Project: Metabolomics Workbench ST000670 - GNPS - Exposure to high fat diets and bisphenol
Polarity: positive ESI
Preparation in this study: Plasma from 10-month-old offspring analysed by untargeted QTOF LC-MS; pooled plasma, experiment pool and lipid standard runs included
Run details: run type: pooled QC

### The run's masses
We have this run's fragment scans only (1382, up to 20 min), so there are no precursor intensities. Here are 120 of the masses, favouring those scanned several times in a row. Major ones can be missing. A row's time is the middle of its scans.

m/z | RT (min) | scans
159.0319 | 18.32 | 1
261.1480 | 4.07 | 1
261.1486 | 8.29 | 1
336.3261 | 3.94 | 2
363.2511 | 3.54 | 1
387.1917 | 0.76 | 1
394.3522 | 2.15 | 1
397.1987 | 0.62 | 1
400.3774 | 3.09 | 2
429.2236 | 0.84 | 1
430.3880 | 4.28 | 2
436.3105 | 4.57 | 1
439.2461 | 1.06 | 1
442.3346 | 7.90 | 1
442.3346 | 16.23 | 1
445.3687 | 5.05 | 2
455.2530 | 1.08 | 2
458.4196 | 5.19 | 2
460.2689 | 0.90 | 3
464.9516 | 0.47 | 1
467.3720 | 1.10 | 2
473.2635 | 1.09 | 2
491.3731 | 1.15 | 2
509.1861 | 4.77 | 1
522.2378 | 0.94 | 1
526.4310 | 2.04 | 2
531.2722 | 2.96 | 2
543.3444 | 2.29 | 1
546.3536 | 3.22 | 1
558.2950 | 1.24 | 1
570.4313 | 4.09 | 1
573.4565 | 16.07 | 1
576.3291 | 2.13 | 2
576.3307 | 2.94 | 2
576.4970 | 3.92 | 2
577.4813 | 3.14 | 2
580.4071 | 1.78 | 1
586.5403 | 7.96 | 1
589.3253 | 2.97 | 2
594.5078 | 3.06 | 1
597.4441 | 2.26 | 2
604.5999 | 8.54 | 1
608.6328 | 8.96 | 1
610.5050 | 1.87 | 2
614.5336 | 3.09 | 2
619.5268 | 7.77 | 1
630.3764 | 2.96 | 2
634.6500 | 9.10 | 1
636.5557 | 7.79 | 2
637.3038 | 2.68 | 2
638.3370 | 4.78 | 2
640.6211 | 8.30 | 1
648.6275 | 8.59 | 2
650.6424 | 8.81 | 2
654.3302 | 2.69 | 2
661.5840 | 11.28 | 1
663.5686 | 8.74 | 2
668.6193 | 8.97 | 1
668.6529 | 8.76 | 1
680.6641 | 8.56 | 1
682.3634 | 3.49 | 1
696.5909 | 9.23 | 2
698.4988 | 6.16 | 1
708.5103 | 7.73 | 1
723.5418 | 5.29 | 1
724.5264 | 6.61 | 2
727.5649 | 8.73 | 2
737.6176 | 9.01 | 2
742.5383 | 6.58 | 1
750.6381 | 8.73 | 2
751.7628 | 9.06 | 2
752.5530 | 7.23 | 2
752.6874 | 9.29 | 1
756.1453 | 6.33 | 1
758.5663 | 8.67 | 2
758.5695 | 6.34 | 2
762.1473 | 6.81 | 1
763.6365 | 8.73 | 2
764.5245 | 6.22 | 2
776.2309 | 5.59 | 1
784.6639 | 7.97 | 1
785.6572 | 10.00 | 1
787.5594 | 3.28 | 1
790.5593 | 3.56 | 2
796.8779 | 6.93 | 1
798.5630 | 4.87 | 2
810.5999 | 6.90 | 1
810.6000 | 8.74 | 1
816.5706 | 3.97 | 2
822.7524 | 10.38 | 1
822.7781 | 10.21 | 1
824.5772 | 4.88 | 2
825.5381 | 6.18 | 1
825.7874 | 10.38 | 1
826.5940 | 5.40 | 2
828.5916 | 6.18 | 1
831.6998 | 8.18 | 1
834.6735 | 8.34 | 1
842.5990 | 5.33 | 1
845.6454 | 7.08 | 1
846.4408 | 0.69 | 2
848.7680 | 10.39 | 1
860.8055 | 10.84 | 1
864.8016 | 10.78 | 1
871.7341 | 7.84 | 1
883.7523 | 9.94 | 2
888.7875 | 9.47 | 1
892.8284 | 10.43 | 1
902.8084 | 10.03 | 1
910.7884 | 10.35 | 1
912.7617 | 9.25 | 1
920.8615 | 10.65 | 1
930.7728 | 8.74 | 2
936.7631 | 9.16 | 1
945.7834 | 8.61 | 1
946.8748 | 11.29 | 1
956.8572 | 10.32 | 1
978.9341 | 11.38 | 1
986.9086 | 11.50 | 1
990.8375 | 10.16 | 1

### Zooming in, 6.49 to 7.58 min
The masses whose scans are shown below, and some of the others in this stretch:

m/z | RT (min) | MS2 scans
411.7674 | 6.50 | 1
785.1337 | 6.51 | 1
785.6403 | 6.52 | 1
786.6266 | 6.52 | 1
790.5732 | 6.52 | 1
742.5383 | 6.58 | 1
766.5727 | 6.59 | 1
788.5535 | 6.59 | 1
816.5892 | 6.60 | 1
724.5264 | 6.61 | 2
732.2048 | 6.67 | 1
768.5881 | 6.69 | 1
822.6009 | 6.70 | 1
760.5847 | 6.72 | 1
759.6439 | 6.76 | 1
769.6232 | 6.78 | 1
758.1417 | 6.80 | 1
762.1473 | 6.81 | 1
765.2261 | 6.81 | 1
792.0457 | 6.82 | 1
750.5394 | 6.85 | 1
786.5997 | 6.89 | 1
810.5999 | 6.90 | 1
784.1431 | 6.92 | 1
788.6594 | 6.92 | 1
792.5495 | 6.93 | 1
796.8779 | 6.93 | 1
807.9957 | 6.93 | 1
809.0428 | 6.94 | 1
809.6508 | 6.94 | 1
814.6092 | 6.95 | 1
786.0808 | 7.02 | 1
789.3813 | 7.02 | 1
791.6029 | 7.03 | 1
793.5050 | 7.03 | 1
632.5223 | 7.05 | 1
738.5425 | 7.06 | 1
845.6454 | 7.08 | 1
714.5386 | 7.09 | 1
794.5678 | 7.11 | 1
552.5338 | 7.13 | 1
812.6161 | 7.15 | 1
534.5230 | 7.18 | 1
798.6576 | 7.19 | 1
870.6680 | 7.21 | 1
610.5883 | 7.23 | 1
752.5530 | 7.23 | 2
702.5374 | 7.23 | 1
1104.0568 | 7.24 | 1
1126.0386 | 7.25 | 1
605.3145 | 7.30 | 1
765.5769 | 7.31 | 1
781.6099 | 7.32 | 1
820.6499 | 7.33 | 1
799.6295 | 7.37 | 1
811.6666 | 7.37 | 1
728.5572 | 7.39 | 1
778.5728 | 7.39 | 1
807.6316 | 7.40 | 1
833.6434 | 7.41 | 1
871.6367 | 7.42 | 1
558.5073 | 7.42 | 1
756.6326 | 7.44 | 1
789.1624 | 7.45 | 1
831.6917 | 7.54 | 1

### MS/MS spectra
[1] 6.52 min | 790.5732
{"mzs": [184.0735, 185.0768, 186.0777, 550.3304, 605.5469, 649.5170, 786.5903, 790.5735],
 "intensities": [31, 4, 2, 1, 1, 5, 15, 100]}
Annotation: Lipid: PC O-38:7 (C46H80NO7P, [M+H]+). Only the total of carbons and double bonds is known.
Peak formulas, by exact mass: 790.5735 = precursor | 184.0735 = C5H15NO4P+

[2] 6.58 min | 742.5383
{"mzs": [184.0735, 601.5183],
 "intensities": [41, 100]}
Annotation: Composition C41H77NO8P+; not identified further. Class: Glycerophospholipids.
Peak formulas, by exact mass: 601.5183 = C39H69O4+ | 184.0735 = C5H15NO4P+

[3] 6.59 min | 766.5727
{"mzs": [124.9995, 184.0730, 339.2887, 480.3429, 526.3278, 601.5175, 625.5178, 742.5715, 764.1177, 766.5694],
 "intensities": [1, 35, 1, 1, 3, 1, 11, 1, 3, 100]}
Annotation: ether phosphatidylcholine; PC O-36:5; C44H80NO7P; [M+H]+.
Peak formulas, by exact mass: 766.5694 = precursor | 526.3278 = C28H49NO6P+ | 480.3429 = C24H51NO6P+ | 184.0730 = C5H15NO4P+

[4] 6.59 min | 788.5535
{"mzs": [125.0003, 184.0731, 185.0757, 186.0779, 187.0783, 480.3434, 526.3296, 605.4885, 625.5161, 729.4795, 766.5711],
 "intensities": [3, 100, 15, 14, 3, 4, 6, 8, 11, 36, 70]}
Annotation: Appears at about the same time as scan 3, and the two masses fit one molecule, C44H80NO7P, as [M+H]+ there and [M+Na]+ here. That would make the ion C44H80NNaO7P+.
Peak formulas, by exact mass: 729.4795 = C41H71NaO7P+ loss of C3H9N

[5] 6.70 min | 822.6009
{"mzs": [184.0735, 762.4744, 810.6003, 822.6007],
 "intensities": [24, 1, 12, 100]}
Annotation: Ion C47H85NO8P+, likely [M+H]+ of C47H84NO8P; structure open.
Peak formulas, by exact mass: 822.6007 = precursor | 184.0735 = C5H15NO4P+

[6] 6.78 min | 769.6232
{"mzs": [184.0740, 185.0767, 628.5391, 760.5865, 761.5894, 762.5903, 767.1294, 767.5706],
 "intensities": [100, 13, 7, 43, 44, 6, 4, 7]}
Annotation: The ion is best explained as C44H86N2O6P+.
Peak formulas, by exact mass: 184.0740 = C5H15NO4P+

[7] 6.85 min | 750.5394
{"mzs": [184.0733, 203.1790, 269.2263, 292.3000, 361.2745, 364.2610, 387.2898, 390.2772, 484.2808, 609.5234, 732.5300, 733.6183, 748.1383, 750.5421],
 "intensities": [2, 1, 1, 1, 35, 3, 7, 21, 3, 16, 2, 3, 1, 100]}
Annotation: Composition C43H77NO7P+; not identified further. Class: Glycerophospholipids.
Peak formulas, by exact mass: 750.5421 = precursor | 732.5300 = C43H75NO6P+ loss of H2O | 609.5234 = C41H69O3+ | 484.2808 = C25H43NO6P+ | 387.2898 = C25H39O3+ | 364.2610 = C18H39NO4P+ | 361.2745 = C23H37O3+ | 184.0733 = C5H15NO4P+

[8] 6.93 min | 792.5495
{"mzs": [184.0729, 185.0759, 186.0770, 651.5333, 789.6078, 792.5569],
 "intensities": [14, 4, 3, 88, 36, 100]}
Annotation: Tentative composition C45H79NO8P+.

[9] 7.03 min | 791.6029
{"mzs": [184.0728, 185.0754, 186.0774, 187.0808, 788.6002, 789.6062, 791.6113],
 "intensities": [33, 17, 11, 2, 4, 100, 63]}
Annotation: Tentative composition C46H84N2O6P+.

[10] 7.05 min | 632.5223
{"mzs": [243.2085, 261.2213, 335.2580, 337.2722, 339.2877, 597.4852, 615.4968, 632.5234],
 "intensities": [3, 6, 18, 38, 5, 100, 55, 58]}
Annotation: diacylglycerol; DG 18:2_18:3; C39H66O5; [M+NH4]+.
Peak formulas, by exact mass: 632.5234 = precursor | 615.4968 = C39H67O5+ loss of NH3 | 597.4852 = C39H65O4+ loss of H2O + NH3 | 339.2877 = C21H39O3+ | 337.2722 = C21H37O3+ | 335.2580 = C21H35O3+ | 261.2213 = C18H29O+

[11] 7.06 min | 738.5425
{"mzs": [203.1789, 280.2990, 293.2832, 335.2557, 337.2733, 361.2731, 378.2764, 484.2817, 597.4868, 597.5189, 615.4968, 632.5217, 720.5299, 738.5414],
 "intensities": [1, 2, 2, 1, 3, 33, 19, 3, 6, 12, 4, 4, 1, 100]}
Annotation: Ion C42H77NO7P+, likely [M+H]+ of C42H76NO7P; structure open. Class: Glycerophospholipids.
Peak formulas, by exact mass: 738.5414 = precursor | 484.2817 = C25H43NO6P+ | 378.2764 = C19H41NO4P+ | 361.2731 = C23H37O3+ | 337.2733 = C21H37O3+ | 293.2832 = C20H37O+ | 280.2990 = C19H38N+

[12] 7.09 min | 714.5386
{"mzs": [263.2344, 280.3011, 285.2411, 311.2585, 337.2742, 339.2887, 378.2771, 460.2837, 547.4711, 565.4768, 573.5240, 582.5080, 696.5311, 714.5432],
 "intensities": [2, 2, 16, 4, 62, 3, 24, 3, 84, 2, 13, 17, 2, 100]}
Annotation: Tentative composition C40H77NO7P+.
Peak formulas, by exact mass: 714.5432 = precursor | 573.5240 = C38H69O3+ | 547.4711 = C35H63O4+ | 337.2742 = C21H37O3+ | 311.2585 = C19H35O3+ | 285.2411 = C17H33O3+

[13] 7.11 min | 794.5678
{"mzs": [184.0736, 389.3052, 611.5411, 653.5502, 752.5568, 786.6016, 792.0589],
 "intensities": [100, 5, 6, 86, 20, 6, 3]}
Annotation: Tentative composition C45H81NO8P+. Class: Glycerophospholipids.
Peak formulas, by exact mass: 752.5568 = C43H79NO7P+ loss of C2H2O | 653.5502 = C43H73O4+ | 611.5411 = C41H71O3+ | 389.3052 = C25H41O3+ | 184.0736 = C5H15NO4P+

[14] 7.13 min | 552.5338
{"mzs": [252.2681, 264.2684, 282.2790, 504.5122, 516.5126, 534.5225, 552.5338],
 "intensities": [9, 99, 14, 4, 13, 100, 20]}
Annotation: Cer 18:1;O2/17:0, C35H69NO3, [M+H]+; ceramide by its class-specific fragments.
Peak formulas, by exact mass: 552.5338 = precursor | 534.5225 = C35H68NO2+ loss of H2O | 516.5126 = C35H66NO+ loss of 2 H2O | 282.2790 = C18H36NO+ | 264.2684 = C18H34N+ | 252.2681 = C17H34N+

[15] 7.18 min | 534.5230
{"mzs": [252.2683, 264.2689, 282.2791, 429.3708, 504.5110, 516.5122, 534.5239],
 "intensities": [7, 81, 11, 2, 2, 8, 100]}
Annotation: Comes out with scan 14, and the two masses fit one molecule, C35H69NO3, as [M+H]+ there and [M+H-H2O]+ here. That would make the ion C35H68NO2+.
Peak formulas, by exact mass: 534.5239 = precursor | 516.5122 = C35H66NO+ loss of H2O | 282.2791 = C18H36NO+ | 264.2689 = C18H34N+ | 252.2683 = C17H34N+

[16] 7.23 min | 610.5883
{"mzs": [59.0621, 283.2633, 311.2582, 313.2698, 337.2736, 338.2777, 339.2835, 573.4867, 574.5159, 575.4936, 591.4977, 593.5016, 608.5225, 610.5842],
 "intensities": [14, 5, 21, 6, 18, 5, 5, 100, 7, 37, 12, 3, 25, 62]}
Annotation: Reads as inorganic or metal-containing ion. A better scan would help confirm this.

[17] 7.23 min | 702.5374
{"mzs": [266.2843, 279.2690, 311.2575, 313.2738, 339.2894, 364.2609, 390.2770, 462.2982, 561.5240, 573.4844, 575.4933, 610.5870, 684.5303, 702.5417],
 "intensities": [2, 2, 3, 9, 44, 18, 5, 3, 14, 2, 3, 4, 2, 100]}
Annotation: Ion C39H77NO7P+, likely [M+H]+ of C39H76NO7P; structure open. Class: Glycerophospholipids.
Peak formulas, by exact mass: 702.5417 = precursor | 684.5303 = C39H75NO6P+ loss of H2O | 573.4844 = C37H65O4+ | 561.5240 = C37H69O3+ | 462.2982 = C23H45NO6P+ | 390.2770 = C20H41NO4P+ | 364.2609 = C18H39NO4P+ | 339.2894 = C21H39O3+ | 313.2738 = C19H37O3+ | 311.2575 = C19H35O3+ | 279.2690 = C19H35O+

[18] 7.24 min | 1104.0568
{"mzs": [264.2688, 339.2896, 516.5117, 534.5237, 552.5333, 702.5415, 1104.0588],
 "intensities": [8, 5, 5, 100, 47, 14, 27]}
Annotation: Tentative composition C70H139N2O6+. Some main peaks are unassigned, so the spectrum may be mixed.

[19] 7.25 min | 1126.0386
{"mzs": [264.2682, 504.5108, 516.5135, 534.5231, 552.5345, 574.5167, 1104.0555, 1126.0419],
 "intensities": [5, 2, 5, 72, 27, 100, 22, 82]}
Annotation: Tentative composition C70H138N2NaO6+. Some main peaks are unassigned, so the spectrum may be mixed.

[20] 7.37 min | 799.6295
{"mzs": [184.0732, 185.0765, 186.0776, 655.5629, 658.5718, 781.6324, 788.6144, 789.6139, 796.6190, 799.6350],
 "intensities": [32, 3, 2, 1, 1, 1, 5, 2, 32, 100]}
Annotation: Tentative composition C45H88N2O7P+.

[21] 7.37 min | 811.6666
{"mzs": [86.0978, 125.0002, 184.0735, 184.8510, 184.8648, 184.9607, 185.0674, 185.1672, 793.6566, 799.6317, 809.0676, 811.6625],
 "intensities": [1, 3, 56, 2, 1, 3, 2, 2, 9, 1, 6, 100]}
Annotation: Level 3: SM 42:3;O2 | C47H91N2O6P | [M+H]+.
Peak formulas, by exact mass: 811.6625 = precursor | 793.6566 = C47H90N2O5P+ loss of H2O | 185.0674 = C4H14N2O4P+ | 184.0735 = C5H15NO4P+ | 125.0002 = C2H6O4P+

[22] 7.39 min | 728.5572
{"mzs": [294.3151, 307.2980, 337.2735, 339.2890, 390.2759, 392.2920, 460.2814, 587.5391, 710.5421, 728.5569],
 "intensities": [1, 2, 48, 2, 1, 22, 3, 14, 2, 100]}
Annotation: Tentatively the lipid PE O-36:3 (C41H78NO7P, [M+H]+).
Peak formulas, by exact mass: 728.5569 = precursor | 587.5391 = C39H71O3+ | 460.2814 = C23H43NO6P+ | 392.2920 = C20H43NO4P+ | 337.2735 = C21H37O3+

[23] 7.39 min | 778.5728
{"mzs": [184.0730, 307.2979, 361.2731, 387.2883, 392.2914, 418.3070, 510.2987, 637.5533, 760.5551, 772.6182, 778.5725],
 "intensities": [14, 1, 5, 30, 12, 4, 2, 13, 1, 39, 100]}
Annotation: Composition C45H81NO7P+; not identified further. Class: Glycerophospholipids.
Peak formulas, by exact mass: 778.5725 = precursor | 510.2987 = C27H45NO6P+ | 418.3070 = C22H45NO4P+ | 392.2914 = C20H43NO4P+ | 387.2883 = C25H39O3+ | 361.2731 = C23H37O3+ | 184.0730 = C5H15NO4P+

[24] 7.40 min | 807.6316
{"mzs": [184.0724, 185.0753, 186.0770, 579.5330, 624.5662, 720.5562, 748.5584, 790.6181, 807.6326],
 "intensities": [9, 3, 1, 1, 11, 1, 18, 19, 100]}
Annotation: Composition C45H89N2NaO6P+; not identified further. Class: Sphingolipids.
Peak formulas, by exact mass: 807.6326 = precursor | 748.5584 = C42H80NNaO6P+ loss of C3H9N

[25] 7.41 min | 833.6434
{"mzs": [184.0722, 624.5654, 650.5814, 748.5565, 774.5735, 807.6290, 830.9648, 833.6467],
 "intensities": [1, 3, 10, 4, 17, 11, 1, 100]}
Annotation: Comes out with scan 21, and together they fit one molecule, C47H91N2O6P, as [M+H]+ there and [M+Na]+ here. Lipid SM 42:3;O2 (C47H91N2O6P, [M+Na]+); chains and positions are not fixed.

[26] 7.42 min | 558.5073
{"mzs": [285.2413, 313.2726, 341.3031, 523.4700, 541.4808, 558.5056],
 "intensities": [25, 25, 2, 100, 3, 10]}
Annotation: [M+NH4]+ of DG 14:0_16:0, C33H64O5 (rule-based lipid annotation).
Peak formulas, by exact mass: 558.5056 = precursor | 523.4700 = C33H63O4+ loss of H2O + NH3 | 313.2726 = C19H37O3+ | 285.2413 = C17H33O3+

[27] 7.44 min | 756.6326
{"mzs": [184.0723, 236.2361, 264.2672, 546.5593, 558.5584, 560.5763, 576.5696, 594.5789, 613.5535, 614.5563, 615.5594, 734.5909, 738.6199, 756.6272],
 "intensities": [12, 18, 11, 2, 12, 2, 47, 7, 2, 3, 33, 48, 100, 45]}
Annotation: Ion C44H86NO8+, likely [M+H]+ of C44H85NO8; structure open. Class: Sphingolipids.
Peak formulas, by exact mass: 756.6272 = precursor | 738.6199 = C44H84NO7+ loss of H2O | 594.5789 = C38H76NO3+ | 576.5696 = C38H74NO2+ | 558.5584 = C38H72NO+ | 264.2672 = C18H34N+ | 236.2361 = C16H30N+

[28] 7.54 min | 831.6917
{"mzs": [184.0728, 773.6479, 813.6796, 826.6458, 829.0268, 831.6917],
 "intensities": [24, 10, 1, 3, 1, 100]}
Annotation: Tentatively the lipid SM 42:1;O3 (C47H95N2O7P, [M+H]+). A better scan would help confirm this.
Peak formulas, by exact mass: 831.6917 = precursor | 184.0728 = C5H15NO4P+

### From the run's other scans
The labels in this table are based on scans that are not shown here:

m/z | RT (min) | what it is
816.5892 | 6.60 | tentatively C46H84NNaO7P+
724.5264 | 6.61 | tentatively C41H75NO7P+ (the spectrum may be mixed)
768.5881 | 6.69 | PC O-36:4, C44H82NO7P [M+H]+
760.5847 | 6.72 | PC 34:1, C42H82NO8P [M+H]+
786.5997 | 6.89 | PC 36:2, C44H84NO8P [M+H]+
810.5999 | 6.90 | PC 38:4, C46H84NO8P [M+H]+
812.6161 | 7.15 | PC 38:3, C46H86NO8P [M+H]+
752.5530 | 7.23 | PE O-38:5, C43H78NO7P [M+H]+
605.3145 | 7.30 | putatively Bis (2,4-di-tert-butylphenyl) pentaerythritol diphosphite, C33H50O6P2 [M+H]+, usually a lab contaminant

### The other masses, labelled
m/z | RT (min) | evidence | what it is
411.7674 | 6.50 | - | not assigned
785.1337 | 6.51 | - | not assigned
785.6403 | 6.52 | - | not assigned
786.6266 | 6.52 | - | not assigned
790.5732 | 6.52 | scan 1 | PC O-38:7, C46H80NO7P [M+H]+
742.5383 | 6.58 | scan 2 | C41H77NO8P+
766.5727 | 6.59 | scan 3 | PC O-36:5, C44H80NO7P [M+H]+
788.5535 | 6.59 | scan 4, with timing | probably [M+Na]+ of the molecule that gives 766.5727 (PC O-36:5)
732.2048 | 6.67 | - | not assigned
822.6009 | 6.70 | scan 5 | probably C47H84NO8P [M+H]+
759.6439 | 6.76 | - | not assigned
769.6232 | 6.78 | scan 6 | C44H86N2O6P+
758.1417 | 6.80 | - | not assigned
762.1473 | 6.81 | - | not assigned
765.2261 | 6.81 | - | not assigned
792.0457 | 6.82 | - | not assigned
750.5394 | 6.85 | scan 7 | C43H77NO7P+
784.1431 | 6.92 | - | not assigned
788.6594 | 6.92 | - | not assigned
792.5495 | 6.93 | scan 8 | tentatively C45H79NO8P+
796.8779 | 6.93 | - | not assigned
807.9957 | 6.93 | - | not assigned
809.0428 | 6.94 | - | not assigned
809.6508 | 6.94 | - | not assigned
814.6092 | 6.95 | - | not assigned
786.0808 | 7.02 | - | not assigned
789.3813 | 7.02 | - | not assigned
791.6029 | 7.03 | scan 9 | tentatively C46H84N2O6P+
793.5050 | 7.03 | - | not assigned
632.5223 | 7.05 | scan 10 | DG 18:2_18:3, C39H66O5 [M+NH4]+
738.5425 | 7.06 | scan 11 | probably C42H76NO7P [M+H]+
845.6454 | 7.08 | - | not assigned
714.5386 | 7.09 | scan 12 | tentatively C40H77NO7P+
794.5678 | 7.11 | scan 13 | tentatively C45H81NO8P+
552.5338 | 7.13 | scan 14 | Cer 18:1;O2/17:0, C35H69NO3 [M+H]+
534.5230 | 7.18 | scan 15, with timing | probably [M+H-H2O]+ of the molecule that gives 552.5338 (Cer 18:1;O2/17:0)
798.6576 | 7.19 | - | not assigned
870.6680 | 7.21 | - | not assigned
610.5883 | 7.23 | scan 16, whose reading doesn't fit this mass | not assigned
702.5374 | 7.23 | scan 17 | probably C39H76NO7P [M+H]+
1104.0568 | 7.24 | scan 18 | tentatively C70H139N2O6+ (the spectrum may be mixed)
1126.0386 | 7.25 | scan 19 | tentatively C70H138N2NaO6+ (the spectrum may be mixed)
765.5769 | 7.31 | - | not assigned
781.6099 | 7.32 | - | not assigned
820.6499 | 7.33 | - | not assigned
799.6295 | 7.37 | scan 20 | tentatively C45H88N2O7P+
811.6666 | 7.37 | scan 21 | SM 42:3;O2, C47H91N2O6P [M+H]+
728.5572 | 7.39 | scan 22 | tentatively PE O-36:3, C41H78NO7P [M+H]+
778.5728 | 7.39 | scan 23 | C45H81NO7P+
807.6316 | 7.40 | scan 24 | C45H89N2NaO6P+
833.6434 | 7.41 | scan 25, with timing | probably [M+Na]+ of the molecule that gives 811.6666 (SM 42:3;O2)
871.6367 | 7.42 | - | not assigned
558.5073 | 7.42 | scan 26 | DG 14:0_16:0, C33H64O5 [M+NH4]+
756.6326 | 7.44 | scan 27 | probably C44H85NO8 [M+H]+
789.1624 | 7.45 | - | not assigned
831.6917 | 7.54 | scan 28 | tentatively SM 42:1;O3, C47H95N2O7P [M+H]+

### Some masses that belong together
- At 6.59 min, 2 masses probably come from one molecule, PC O-36:5 (C44H80NO7P): 766.5727 [M+H]+ and 788.5535 [M+Na]+.
- At 7.13 min, 2 masses probably come from one molecule, Cer 18:1;O2/17:0 (C35H69NO3): 552.5338 [M+H]+ and 534.5230 [M+H-H2O]+.
- At 7.37 min, 2 masses probably come from one molecule, SM 42:3;O2 (C47H91N2O6P): 811.6666 [M+H]+ and 833.6434 [M+Na]+.